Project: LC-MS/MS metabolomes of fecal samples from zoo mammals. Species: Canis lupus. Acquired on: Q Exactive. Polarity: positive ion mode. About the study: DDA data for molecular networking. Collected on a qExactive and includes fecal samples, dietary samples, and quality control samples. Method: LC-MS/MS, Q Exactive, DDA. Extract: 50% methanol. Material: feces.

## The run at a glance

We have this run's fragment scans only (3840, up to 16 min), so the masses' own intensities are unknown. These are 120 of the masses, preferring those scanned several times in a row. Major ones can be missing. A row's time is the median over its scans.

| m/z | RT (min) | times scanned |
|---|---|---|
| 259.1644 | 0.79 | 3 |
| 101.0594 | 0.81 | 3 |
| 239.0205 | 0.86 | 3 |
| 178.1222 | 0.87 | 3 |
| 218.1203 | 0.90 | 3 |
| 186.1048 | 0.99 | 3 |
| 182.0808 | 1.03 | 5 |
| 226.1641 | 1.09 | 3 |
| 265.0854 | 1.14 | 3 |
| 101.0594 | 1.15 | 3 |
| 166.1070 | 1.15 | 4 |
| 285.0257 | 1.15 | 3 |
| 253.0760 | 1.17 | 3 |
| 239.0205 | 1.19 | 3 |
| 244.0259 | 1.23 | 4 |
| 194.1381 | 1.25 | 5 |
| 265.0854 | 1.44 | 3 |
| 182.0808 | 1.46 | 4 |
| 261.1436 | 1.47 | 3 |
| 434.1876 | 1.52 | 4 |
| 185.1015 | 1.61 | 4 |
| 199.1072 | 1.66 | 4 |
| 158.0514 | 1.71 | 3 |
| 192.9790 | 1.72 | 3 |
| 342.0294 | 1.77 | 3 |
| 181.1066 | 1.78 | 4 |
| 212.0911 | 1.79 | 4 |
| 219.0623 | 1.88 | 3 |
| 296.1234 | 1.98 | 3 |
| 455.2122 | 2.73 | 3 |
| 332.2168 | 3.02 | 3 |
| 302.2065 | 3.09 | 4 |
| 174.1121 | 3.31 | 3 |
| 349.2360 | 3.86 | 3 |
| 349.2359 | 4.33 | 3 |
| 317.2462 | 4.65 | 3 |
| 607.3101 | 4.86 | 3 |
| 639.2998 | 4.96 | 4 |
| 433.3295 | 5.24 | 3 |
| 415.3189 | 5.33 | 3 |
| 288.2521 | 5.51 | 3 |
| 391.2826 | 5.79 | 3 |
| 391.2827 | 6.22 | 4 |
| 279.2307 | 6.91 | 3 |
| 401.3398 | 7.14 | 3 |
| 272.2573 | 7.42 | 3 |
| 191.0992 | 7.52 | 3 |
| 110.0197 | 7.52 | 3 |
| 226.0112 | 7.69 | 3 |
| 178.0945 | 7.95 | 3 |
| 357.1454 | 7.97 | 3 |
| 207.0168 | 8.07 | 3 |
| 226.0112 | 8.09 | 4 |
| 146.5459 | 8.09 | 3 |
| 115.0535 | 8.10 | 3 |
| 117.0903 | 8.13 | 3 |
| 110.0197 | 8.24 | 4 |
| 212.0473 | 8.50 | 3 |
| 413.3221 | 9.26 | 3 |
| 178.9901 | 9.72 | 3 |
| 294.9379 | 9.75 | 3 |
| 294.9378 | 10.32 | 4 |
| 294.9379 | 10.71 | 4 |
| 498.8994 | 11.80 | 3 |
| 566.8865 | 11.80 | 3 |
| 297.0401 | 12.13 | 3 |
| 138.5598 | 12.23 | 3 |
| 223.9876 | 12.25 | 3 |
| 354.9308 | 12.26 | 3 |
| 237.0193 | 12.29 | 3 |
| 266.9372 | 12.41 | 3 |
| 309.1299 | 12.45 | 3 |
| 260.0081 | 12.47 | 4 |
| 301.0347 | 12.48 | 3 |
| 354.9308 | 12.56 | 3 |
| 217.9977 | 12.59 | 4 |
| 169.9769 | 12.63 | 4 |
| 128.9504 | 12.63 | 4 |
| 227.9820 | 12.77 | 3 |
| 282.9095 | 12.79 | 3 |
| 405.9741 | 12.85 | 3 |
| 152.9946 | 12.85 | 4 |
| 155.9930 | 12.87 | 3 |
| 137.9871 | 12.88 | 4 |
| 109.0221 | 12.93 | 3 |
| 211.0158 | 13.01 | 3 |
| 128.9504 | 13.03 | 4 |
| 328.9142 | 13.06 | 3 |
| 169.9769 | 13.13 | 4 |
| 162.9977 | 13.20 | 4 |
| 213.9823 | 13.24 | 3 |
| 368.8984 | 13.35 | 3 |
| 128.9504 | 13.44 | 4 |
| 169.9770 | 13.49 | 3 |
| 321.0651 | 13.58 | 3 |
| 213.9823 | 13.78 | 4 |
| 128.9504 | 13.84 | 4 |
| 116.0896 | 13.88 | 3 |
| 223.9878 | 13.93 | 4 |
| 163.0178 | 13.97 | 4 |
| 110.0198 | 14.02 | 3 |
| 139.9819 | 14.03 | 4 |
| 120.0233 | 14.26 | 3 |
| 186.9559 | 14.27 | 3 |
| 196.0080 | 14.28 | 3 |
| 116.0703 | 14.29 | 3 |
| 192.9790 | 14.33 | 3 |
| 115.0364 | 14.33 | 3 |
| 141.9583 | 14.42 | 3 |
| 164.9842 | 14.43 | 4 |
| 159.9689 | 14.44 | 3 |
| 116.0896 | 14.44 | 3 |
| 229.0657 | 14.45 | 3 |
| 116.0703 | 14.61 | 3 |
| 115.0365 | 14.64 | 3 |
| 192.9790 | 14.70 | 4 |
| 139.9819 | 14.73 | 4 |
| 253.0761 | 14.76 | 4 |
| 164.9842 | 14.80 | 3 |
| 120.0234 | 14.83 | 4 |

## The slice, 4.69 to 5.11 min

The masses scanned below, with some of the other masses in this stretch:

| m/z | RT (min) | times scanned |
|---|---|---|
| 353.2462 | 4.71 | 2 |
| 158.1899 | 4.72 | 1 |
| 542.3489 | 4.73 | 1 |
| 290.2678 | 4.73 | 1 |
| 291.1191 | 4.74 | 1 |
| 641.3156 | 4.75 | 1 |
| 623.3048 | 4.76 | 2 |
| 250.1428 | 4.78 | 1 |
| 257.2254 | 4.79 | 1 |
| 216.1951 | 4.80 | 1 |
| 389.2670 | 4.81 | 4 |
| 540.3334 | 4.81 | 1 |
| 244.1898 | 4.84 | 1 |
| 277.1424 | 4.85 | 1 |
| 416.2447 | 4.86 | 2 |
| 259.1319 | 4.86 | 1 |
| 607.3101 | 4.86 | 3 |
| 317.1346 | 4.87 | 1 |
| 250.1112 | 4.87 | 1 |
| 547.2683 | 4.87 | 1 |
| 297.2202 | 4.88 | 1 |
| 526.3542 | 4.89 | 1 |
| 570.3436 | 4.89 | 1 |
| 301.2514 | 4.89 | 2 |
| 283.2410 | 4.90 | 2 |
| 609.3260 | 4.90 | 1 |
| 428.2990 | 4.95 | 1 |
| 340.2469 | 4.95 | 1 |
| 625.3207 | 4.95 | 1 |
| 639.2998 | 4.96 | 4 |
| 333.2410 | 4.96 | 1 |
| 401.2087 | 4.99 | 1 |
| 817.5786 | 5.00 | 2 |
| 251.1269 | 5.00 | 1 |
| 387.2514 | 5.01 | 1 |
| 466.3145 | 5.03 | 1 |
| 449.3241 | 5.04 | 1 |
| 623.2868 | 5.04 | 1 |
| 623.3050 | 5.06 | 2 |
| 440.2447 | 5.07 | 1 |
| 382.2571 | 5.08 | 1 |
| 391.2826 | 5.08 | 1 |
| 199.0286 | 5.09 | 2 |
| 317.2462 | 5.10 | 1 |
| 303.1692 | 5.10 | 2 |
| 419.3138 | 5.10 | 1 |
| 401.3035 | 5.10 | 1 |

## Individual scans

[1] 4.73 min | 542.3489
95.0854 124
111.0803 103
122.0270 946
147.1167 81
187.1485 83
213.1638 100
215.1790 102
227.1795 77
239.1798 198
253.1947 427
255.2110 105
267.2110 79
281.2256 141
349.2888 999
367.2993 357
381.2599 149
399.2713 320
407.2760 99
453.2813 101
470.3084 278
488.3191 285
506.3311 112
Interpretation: Likely formula C29H51NO6S ([M+H]+, ion C29H52NO6S+).
Fragment ions:
- 95.0854 C7H11+
- 111.0803 C7H11O+
- 122.0270 C3H8NO2S+
- 147.1167 C11H15+
- 187.1485 C14H19+
- 213.1638 C16H21+
- 215.1790 C16H23+
- 227.1795 C17H23+
- 239.1798 C18H23+
- 253.1947 C19H25+
- 255.2110 C19H27+
- 267.2110 C20H27+
- 281.2256 C21H29+
- 349.2888 C26H37+
- 367.2993 C26H39O+
- 381.2599 C26H37S+
- 399.2713 C26H39OS+
- 407.2760 C28H39S+
- 453.2813 C29H41O2S+
- 470.3084 C29H44NO2S+
- 488.3191 C29H46NO3S+ (loss of 3 H2O)
- 506.3311 C29H48NO4S+ (loss of 2 H2O)

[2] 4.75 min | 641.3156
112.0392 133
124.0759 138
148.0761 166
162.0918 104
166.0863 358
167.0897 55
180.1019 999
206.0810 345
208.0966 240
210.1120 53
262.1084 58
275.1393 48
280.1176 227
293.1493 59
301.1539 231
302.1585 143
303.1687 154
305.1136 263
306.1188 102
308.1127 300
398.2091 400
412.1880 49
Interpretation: Ion formula C33H45N4O9+; adduct and structure open. Another ion of the same compound would help confirm this.
Fragment ions:
- 112.0392 C5H6NO2+
- 124.0759 C7H10NO+
- 148.0761 C9H10NO+
- 162.0918 C10H12NO+
- 166.0863 C9H12NO2+
- 180.1019 C10H14NO2+
- 206.0810 C11H12NO3+
- 208.0966 C11H14NO3+
- 210.1120 C11H16NO3+
- 275.1393 C15H19N2O3+
- 280.1176 C14H18NO5+
- 293.1493 C15H21N2O4+
- 301.1539 C17H21N2O3+
- 302.1585 C12H22N4O5+•
- 305.1136 C15H17N2O5+
- 308.1127 C15H18NO6+

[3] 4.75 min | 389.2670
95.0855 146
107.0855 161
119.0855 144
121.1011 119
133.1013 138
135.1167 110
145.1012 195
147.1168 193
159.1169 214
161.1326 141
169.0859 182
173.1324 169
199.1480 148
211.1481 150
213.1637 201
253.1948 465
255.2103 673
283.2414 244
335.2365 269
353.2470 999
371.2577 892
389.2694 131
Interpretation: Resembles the [M+H-H2O]+ spectrum of a known compound (CC(C(O)CC(=O)O)C1CCC2C3C(O)CC4CC(O)CCC4(C)C3CCC12C, m/z 391.2843); the precursor differs by -H2. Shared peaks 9, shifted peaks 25. Ion formula C24H37O4+. The scaffold is a hypothesis.
Fragment ions:
- 95.0855 C7H11+
- 107.0855 C8H11+
- 119.0855 C9H11+
- 121.1011 C9H13+
- 133.1013 C10H13+
- 135.1167 C10H15+
- 145.1012 C11H13+
- 147.1168 C11H15+
- 159.1169 C12H15+
- 161.1326 C12H17+
- 169.0859 C9H13O3+
- 173.1324 C13H17+
- 199.1480 C15H19+
- 211.1481 C16H19+
- 213.1637 C16H21+
- 253.1948 C19H25+
- 255.2103 C19H27+
- 283.2414 C21H31+
- 335.2365 C24H31O+ (loss of 3 H2O)
- 353.2470 C24H33O2+ (loss of 2 H2O)
- 371.2577 C24H35O3+ (loss of H2O)
- 389.2694 C24H37O4+ (precursor)

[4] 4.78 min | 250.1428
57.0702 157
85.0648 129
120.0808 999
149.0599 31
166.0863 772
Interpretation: Ion formula C14H20NO3+; adduct and structure open. Class: Carboxylic acids and derivatives.
Fragment ions:
- 57.0702 C4H9+
- 85.0648 C5H9O+
- 120.0808 C8H10N+
- 166.0863 C9H12NO2+ (loss of C5H8O)

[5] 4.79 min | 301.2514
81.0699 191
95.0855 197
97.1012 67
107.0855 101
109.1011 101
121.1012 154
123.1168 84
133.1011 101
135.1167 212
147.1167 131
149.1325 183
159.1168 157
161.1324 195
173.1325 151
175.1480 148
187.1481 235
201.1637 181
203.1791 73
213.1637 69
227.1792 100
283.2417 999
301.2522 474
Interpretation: Ion formula C21H33O+; adduct and structure open.
Fragment ions:
- 81.0699 C6H9+
- 95.0855 C7H11+
- 97.1012 C7H13+
- 107.0855 C8H11+
- 109.1011 C8H13+
- 121.1012 C9H13+
- 123.1168 C9H15+
- 133.1011 C10H13+
- 135.1167 C10H15+
- 147.1167 C11H15+
- 149.1325 C11H17+
- 159.1168 C12H15+
- 161.1324 C12H17+
- 173.1325 C13H17+
- 175.1480 C13H19+
- 187.1481 C14H19+
- 201.1637 C15H21+
- 203.1791 C15H23+ (loss of C6H10O)
- 213.1637 C16H21+ (loss of C5H12O)
- 227.1792 C17H23+ (loss of C4H10O)
- 283.2417 C21H31+ (loss of H2O)
- 301.2522 C21H33O+ (precursor)

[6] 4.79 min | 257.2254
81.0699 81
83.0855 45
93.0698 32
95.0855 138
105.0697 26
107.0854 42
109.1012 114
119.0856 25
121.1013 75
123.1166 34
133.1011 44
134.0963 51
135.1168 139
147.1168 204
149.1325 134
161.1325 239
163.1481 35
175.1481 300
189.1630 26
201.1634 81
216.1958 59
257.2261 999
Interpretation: Ion formula C19H29+; adduct and structure open.
Chance of each structure:
- Androstane-3,17-diol, CC12CCC3C(CCC4CC(O)CCC43C)C1CCC2O as [M+H-2H2O]+ (17%)
- CC12CCCC1C1CC=C3CC(O)CCC3(C)C1CC2 as [M+H-H2O]+ (9%)
- CC12CCCC=C1CCC1C2CCC2(C)C(O)CCC12 as [M+H-H2O]+ (9%)
- not listed (65%)
Fragment ions:
- 81.0699 C6H9+
- 83.0855 C6H11+
- 93.0698 C7H9+
- 95.0855 C7H11+
- 105.0697 C8H9+
- 107.0854 C8H11+
- 109.1012 C8H13+
- 119.0856 C9H11+
- 121.1013 C9H13+
- 123.1166 C9H15+
- 133.1011 C10H13+
- 135.1168 C10H15+
- 147.1168 C11H15+
- 149.1325 C11H17+
- 161.1325 C12H17+ (loss of C7H12)
- 163.1481 C12H19+ (loss of C7H10)
- 175.1481 C13H19+ (loss of C6H10)
- 189.1630 C14H21+ (loss of C5H8)
- 201.1634 C15H21+ (loss of C4H8)
- 257.2261 C19H29+ (precursor)

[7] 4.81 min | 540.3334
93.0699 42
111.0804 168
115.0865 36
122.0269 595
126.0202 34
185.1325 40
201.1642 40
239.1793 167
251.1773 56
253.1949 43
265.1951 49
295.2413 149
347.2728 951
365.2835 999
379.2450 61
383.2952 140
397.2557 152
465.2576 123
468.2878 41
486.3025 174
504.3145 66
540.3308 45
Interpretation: Likely formula C29H49NO6S ([M+H]+, ion C29H50NO6S+). Class: Steroids and steroid derivatives.
Fragment ions:
- 93.0699 C7H9+
- 111.0804 C7H11O+
- 122.0269 C3H8NO2S+
- 185.1325 C14H17+
- 201.1642 C15H21+
- 239.1793 C18H23+
- 253.1949 C19H25+
- 265.1951 C20H25+
- 295.2413 C22H31+
- 347.2728 C26H35+
- 365.2835 C26H37O+
- 379.2450 C26H35S+
- 383.2952 C26H39O2+
- 397.2557 C26H37OS+
- 486.3025 C29H44NO3S+ (loss of 3 H2O)
- 504.3145 C29H46NO4S+ (loss of 2 H2O)
- 540.3308 C29H50NO6S+ (precursor)

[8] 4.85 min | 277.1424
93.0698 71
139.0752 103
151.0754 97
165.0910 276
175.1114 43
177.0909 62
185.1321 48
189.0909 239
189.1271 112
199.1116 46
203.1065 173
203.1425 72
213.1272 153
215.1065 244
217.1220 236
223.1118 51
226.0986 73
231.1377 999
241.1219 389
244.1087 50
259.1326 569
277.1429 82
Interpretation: Likely formula C16H20O4 ([M+H]+, ion C16H21O4+).
Chance of each structure:
- CC1=C(C)C(=O)C(CCC2(C)CCC(=O)O2)=C(C)C1=O as [M+H]+ (21%)
- CC(=CCC1=C(C)C(=O)C(C)=C(C)C1=O)CCC(=O)O as [M+H]+ (16%)
- Tocopheronic acid, CC1=C(C)C(=O)C(CCC(C)(O)CCC(=O)O)=C(C)C1=O as [M+H-H2O]+ (7%)
- not listed (56%)
Fragment ions:
- 93.0698 C7H9+
- 139.0752 C8H11O2+
- 151.0754 C9H11O2+
- 165.0910 C10H13O2+
- 175.1114 C12H15O+
- 177.0909 C11H13O2+
- 185.1321 C14H17+ (loss of C2H4O4)
- 189.0909 C12H13O2+ (loss of C4H8O2)
- 189.1271 C13H17O+ (loss of C3H4O3)
- 199.1116 C14H15O+ (loss of C2H6O3)
- 203.1065 C13H15O2+ (loss of C3H6O2)
- 203.1425 C14H19O+ (loss of C2H2O3)
- 213.1272 C15H17O+ (loss of CH2O2 + H2O)
- 215.1065 C14H15O2+ (loss of C2H6O2)
- 217.1220 C14H17O2+ (loss of C2H4O2)
- 223.1118 C16H15O+ (loss of 3 H2O)
- 231.1377 C15H19O2+ (loss of CH2O2)
- 241.1219 C16H17O2+ (loss of 2 H2O)
- 259.1326 C16H19O3+ (loss of H2O)
- 277.1429 C16H21O4+ (precursor)

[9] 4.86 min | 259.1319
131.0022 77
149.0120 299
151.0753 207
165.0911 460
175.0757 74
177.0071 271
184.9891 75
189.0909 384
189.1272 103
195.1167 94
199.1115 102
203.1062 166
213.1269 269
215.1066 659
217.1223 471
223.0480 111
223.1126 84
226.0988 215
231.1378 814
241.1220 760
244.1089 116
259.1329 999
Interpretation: Appears at about the same time as scan 8, and together they fit one molecule, C16H20O4, as [M+H]+ there and [M+H-H2O]+ here. So this ion is probably C16H19O3+.
Fragment ions:
- 151.0753 C9H11O2+
- 165.0911 C10H13O2+ (loss of C6H6O)
- 175.0757 C11H11O2+ (loss of C5H8O)
- 189.0909 C12H13O2+ (loss of C4H6O)
- 189.1272 C13H17O+ (loss of C3H2O2)
- 195.1167 C15H15+ (loss of CH2O2 + H2O)
- 199.1115 C14H15O+ (loss of C2H4O2)
- 203.1062 C13H15O2+ (loss of C3H4O)
- 213.1269 C15H17O+ (loss of CH2O2)
- 215.1066 C14H15O2+ (loss of C2H4O)
- 217.1223 C14H17O2+ (loss of C2H2O)
- 223.1126 C16H15O+ (loss of 2 H2O)
- 226.0988 C15H14O2+•
- 231.1378 C15H19O2+ (loss of CO)
- 241.1220 C16H17O2+ (loss of H2O)
- 244.1089 C15H16O3+•
- 259.1329 C16H19O3+ (precursor)

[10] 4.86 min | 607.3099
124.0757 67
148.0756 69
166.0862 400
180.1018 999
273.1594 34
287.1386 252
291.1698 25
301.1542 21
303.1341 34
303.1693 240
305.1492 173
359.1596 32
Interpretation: Likely formula C33H42N4O7 ([M+H]+, ion C33H43N4O7+). Class: Tetrapyrroles and derivatives.
Fragment ions:
- 124.0757 C7H10NO+
- 148.0756 C9H10NO+
- 166.0862 C9H12NO2+
- 180.1018 C10H14NO2+
- 287.1386 C16H19N2O3+
- 303.1693 C17H23N2O3+
- 305.1492 C16H21N2O4+

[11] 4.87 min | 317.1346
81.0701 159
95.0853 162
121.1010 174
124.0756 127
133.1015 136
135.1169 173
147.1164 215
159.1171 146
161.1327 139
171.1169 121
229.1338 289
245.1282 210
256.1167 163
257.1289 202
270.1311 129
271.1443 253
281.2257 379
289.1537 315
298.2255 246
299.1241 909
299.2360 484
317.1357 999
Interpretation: Ion formula probably C16H22NaO5+.

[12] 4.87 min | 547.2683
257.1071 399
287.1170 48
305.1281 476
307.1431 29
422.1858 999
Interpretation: Tentative formulas, best first: C34H35N4O3+, score 0.33.

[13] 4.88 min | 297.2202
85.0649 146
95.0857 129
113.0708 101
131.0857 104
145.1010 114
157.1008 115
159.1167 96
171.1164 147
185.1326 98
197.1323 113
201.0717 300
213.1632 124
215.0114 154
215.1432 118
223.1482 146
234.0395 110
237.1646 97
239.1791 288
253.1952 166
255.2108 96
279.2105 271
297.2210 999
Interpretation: Ion formula C21H29O+; adduct and structure open.
Fragment ions:
- 85.0649 C5H9O+
- 95.0857 C7H11+
- 131.0857 C10H11+
- 145.1010 C11H13+
- 157.1008 C12H13+
- 159.1167 C12H15+
- 171.1164 C13H15+
- 185.1326 C14H17+
- 197.1323 C15H17+
- 213.1632 C16H21+ (loss of C5H8O)
- 215.1432 C15H19O+ (loss of C6H10)
- 223.1482 C17H19+ (loss of C4H10O)
- 237.1646 C18H21+ (loss of C3H8O)
- 239.1791 C18H23+ (loss of C3H6O)
- 253.1952 C19H25+ (loss of C2H4O)
- 255.2108 C19H27+ (loss of C2H2O)
- 279.2105 C21H27+ (loss of H2O)
- 297.2210 C21H29O+ (precursor)

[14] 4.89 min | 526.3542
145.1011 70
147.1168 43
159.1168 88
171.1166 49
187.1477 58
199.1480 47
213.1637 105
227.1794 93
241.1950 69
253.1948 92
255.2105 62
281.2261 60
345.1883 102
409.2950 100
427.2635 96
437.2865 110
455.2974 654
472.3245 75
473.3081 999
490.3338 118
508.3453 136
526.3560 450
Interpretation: Tentatively CSCCC(NCCCC(C)C1CCC2C3C(O)CC4CC(O)CCC4(C)C3CC(O)C12C)C(=O)O or a related isomer (C29H51NO5S, [M+H]+).
Fragment ions:
- 145.1011 C11H13+
- 147.1168 C11H15+
- 159.1168 C12H15+
- 171.1166 C13H15+
- 187.1477 C14H19+
- 199.1480 C15H19+
- 213.1637 C16H21+
- 227.1794 C17H23+
- 241.1950 C18H25+
- 253.1948 C19H25+
- 255.2105 C19H27+
- 281.2261 C21H29+
- 409.2950 C24H41O5+
- 437.2865 C29H41OS+
- 455.2974 C29H43O2S+
- 472.3245 C29H46NO2S+ (loss of 3 H2O)
- 473.3081 C29H45O3S+ (loss of 2 H2O + NH3)
- 490.3338 C29H48NO3S+ (loss of 2 H2O)
- 508.3453 C29H50NO4S+ (loss of H2O)
- 526.3560 C29H52NO5S+ (precursor)

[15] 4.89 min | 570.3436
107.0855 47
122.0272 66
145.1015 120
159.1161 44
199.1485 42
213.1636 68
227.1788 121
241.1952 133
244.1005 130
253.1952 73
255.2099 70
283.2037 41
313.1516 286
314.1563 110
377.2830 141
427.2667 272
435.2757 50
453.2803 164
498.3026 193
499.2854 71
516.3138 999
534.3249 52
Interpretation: Likely formula C30H51NO7S ([M+H]+, ion C30H52NO7S+). Class: Steroids and steroid derivatives.
Fragment ions:
- 107.0855 C8H11+
- 122.0272 C3H8NO2S+
- 145.1015 C11H13+
- 159.1161 C12H15+
- 199.1485 C15H19+
- 213.1636 C16H21+
- 227.1788 C17H23+
- 241.1952 C18H25+
- 244.1005 C11H18NO3S+
- 253.1952 C19H25+
- 255.2099 C19H27+
- 313.1516 C15H23NO6+•
- 377.2830 C27H37O+
- 427.2667 C27H39O2S+
- 498.3026 C30H44NO3S+
- 516.3138 C30H46NO4S+ (loss of 3 H2O)
- 534.3249 C30H48NO5S+ (loss of 2 H2O)

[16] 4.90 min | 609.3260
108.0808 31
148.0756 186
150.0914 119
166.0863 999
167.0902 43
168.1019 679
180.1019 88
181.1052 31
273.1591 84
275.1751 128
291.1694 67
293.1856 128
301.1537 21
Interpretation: Ion formula C33H45N4O7+; adduct and structure open.
Fragment ions:
- 148.0756 C9H10NO+
- 150.0914 C9H12NO+
- 166.0863 C9H12NO2+
- 168.1019 C9H14NO2+
- 180.1019 C10H14NO2+
- 273.1591 C16H21N2O2+
- 275.1751 C16H23N2O2+
- 291.1694 C16H23N2O3+
- 293.1856 C16H25N2O3+

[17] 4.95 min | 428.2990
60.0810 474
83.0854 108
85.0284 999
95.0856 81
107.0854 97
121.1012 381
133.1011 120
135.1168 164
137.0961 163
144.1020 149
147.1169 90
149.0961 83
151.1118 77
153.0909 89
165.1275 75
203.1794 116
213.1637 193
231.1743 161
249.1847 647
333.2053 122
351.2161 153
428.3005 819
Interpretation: [M+H]+ of CAR 16:2;O2, C23H41NO6 (rule-based lipid annotation).
Fragment ions:
- 60.0810 C3H10N+
- 83.0854 C6H11+
- 85.0284 C4H5O2+
- 95.0856 C7H11+
- 107.0854 C8H11+
- 121.1012 C9H13+
- 133.1011 C10H13+
- 135.1168 C10H15+
- 137.0961 C9H13O+
- 144.1020 C7H14NO2+
- 147.1169 C11H15+
- 149.0961 C10H13O+
- 151.1118 C10H15O+
- 153.0909 C9H13O2+
- 165.1275 C11H17O+
- 203.1794 C15H23+
- 213.1637 C16H21+
- 231.1743 C16H23O+
- 249.1847 C16H25O2+
- 333.2053 C20H29O4+
- 351.2161 C20H31O5+
- 428.3005 C23H42NO6+ (precursor)

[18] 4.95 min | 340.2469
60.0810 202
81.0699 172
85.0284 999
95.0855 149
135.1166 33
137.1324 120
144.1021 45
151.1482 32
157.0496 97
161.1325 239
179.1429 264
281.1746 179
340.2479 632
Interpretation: Fragments are those of a acylcarnitine. Mass fits CAR 12:2, C19H33NO4, as [M+H]+.
Fragment ions:
- 60.0810 C3H10N+
- 81.0699 C6H9+
- 85.0284 C4H5O2+
- 95.0855 C7H11+
- 137.1324 C10H17+
- 144.1021 C7H14NO2+
- 157.0496 C7H9O4+
- 161.1325 C12H17+
- 179.1429 C12H19O+
- 281.1746 C16H25O4+ (loss of C3H9N)
- 340.2479 C19H34NO4+ (precursor)

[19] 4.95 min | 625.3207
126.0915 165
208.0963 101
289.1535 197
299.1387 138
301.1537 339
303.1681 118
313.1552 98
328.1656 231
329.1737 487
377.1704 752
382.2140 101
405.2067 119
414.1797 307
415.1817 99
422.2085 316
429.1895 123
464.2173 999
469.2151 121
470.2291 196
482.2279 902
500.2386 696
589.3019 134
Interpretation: Likely formula C33H44N4O8 ([M+H]+, ion C33H45N4O8+).
Fragment ions:
- 126.0915 C7H12NO+
- 208.0963 C11H14NO3+
- 299.1387 C17H19N2O3+
- 301.1537 C17H21N2O3+
- 313.1552 C18H21N2O3+
- 328.1656 C18H22N3O3+
- 329.1737 C20H25O4+
- 377.1704 C19H25N2O6+
- 405.2067 C26H29O4+
- 414.1797 C22H26N2O6+•
- 464.2173 C26H30N3O5+
- 470.2291 C25H32N3O6+
- 482.2279 C26H32N3O6+
- 500.2386 C26H34N3O7+
- 589.3019 C33H41N4O6+ (loss of 2 H2O)

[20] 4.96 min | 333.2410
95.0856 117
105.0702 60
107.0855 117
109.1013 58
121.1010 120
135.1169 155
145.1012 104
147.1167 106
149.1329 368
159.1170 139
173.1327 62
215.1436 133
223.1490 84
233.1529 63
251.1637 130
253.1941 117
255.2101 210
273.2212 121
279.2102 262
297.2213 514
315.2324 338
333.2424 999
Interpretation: Formula C21H32O3, ion [M+H]+. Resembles Alfaxalone (C1(O)CCC2(C)C(CCC3C4CCC(C(C)=O)C4(C)CC(=O)C32)C1) but not peak for peak; possibly an isomer.
Fragment ions:
- 95.0856 C7H11+
- 105.0702 C8H9+
- 107.0855 C8H11+
- 109.1013 C8H13+
- 121.1010 C9H13+
- 135.1169 C10H15+
- 145.1012 C11H13+
- 147.1167 C11H15+
- 149.1329 C11H17+
- 159.1170 C12H15+
- 173.1327 C13H17+
- 215.1436 C15H19O+
- 255.2101 C19H27+ (loss of C2H6O3)
- 273.2212 C19H29O+ (loss of C2H4O2)
- 279.2102 C21H27+ (loss of 3 H2O)
- 297.2213 C21H29O+ (loss of 2 H2O)
- 315.2324 C21H31O2+ (loss of H2O)
- 333.2424 C21H33O3+ (precursor)

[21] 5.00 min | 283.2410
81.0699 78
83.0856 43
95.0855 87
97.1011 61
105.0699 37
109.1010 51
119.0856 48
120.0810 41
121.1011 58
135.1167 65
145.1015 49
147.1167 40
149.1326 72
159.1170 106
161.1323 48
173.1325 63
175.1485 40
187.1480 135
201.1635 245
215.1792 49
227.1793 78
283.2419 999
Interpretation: Tentative formulas, best first: C21H31+, score 0.89. If C21H31+: peaks explained: 227.1793 C17H23+, 215.1792 C16H23+, 201.1635 C15H21+, 187.1480 C14H19+, 175.1485 C13H19+, 173.1325 C13H17+, 161.1323 C12H17+, 159.1170 C12H15+, 149.1326 C11H17+, 147.1167 C11H15+, 145.1015 C11H13+, 135.1167 C10H15+, 121.1011 C9H13+, 119.0856 C9H11+, 109.1010 C8H13+, 105.0699 C8H9+, 97.1011 C7H13+, 95.0855 C7H11+, 83.0856 C6H11+, 81.0699 C6H9+. Neutral losses: C4H8 to 227.1793, C5H8 to 215.1792.

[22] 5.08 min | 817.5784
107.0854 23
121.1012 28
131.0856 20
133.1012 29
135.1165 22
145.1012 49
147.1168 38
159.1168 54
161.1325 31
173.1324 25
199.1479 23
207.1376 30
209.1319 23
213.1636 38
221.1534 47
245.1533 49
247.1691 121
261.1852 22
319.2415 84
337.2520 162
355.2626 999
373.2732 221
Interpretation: Ion formula C48H81O10+; adduct and structure open.
Fragment ions:
- 145.1012 C11H13+
- 159.1168 C12H15+
- 221.1534 C14H21O2+
- 245.1533 C16H21O2+
- 247.1691 C16H23O2+
- 319.2415 C24H31+
- 337.2520 C24H33O+
- 355.2626 C24H35O2+
- 373.2732 C24H37O3+

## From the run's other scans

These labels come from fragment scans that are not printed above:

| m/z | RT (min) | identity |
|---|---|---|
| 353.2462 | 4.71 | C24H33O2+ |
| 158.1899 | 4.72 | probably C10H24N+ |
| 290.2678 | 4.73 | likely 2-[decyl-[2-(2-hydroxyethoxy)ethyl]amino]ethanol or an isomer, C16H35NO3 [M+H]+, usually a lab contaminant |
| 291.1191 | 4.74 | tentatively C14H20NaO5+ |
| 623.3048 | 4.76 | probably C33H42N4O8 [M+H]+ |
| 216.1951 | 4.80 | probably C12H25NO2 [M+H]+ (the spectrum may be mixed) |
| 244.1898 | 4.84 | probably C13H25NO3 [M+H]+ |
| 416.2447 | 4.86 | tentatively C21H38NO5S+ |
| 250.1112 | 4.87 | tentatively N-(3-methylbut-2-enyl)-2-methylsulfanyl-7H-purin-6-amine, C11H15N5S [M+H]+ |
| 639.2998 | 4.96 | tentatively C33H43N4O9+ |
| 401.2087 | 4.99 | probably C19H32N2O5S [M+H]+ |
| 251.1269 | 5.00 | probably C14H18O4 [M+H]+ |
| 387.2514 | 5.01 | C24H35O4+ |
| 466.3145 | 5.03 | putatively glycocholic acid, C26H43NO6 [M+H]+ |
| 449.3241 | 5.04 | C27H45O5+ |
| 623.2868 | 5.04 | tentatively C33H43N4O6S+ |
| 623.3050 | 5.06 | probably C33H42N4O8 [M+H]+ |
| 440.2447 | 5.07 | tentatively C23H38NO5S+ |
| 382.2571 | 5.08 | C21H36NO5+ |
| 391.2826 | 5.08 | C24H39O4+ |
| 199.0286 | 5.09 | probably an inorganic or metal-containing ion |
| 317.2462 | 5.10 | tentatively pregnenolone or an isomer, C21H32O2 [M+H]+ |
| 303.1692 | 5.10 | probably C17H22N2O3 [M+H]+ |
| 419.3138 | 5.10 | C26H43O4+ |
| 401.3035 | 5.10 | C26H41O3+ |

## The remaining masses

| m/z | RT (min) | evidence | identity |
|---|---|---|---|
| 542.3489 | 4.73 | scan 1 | probably C29H51NO6S [M+H]+ |
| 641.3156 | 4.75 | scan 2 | probably C33H45N4O9+ |
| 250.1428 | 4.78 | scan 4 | C14H20NO3+ |
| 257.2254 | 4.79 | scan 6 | C19H29+ |
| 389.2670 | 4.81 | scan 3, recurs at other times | C24H37O4+ (perhaps background, or a peak's tail) |
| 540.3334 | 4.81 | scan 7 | probably C29H49NO6S [M+H]+ |
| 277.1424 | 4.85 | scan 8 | probably C16H20O4 [M+H]+ |
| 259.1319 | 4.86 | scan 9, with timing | probably [M+H-H2O]+ of the molecule that gives 277.1424 (C16H20O4) |
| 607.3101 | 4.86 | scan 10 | probably C33H42N4O7 [M+H]+ |
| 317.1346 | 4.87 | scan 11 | tentatively C16H22NaO5+ |
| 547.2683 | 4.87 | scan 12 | not assigned |
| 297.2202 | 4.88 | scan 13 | C21H29O+ |
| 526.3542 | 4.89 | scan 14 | tentatively CSCCC(NCCCC(C)C1CCC2C3C(O)CC4CC(O)CCC4(C)C3CC(O)C12C)C(=O)O or an isomer, C29H51NO5S [M+H]+ |
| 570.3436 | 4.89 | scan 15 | probably C30H51NO7S [M+H]+ |
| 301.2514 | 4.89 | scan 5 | C21H33O+ |
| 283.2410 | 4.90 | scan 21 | not assigned |
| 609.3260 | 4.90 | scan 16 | C33H45N4O7+ |
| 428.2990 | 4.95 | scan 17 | CAR 16:2;O2, C23H41NO6 [M+H]+ |
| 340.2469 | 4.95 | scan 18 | CAR 12:2, C19H33NO4 [M+H]+ |
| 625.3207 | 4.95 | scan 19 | probably C33H44N4O8 [M+H]+ |
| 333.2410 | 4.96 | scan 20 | tentatively Alfaxalone or an isomer, C21H32O3 [M+H]+ |
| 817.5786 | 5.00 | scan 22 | C48H81O10+ |

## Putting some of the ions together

- At 4.85 min, 2 masses probably come from one molecule, C16H20O4: 277.1424 [M+H]+ and 259.1319 [M+H-H2O]+.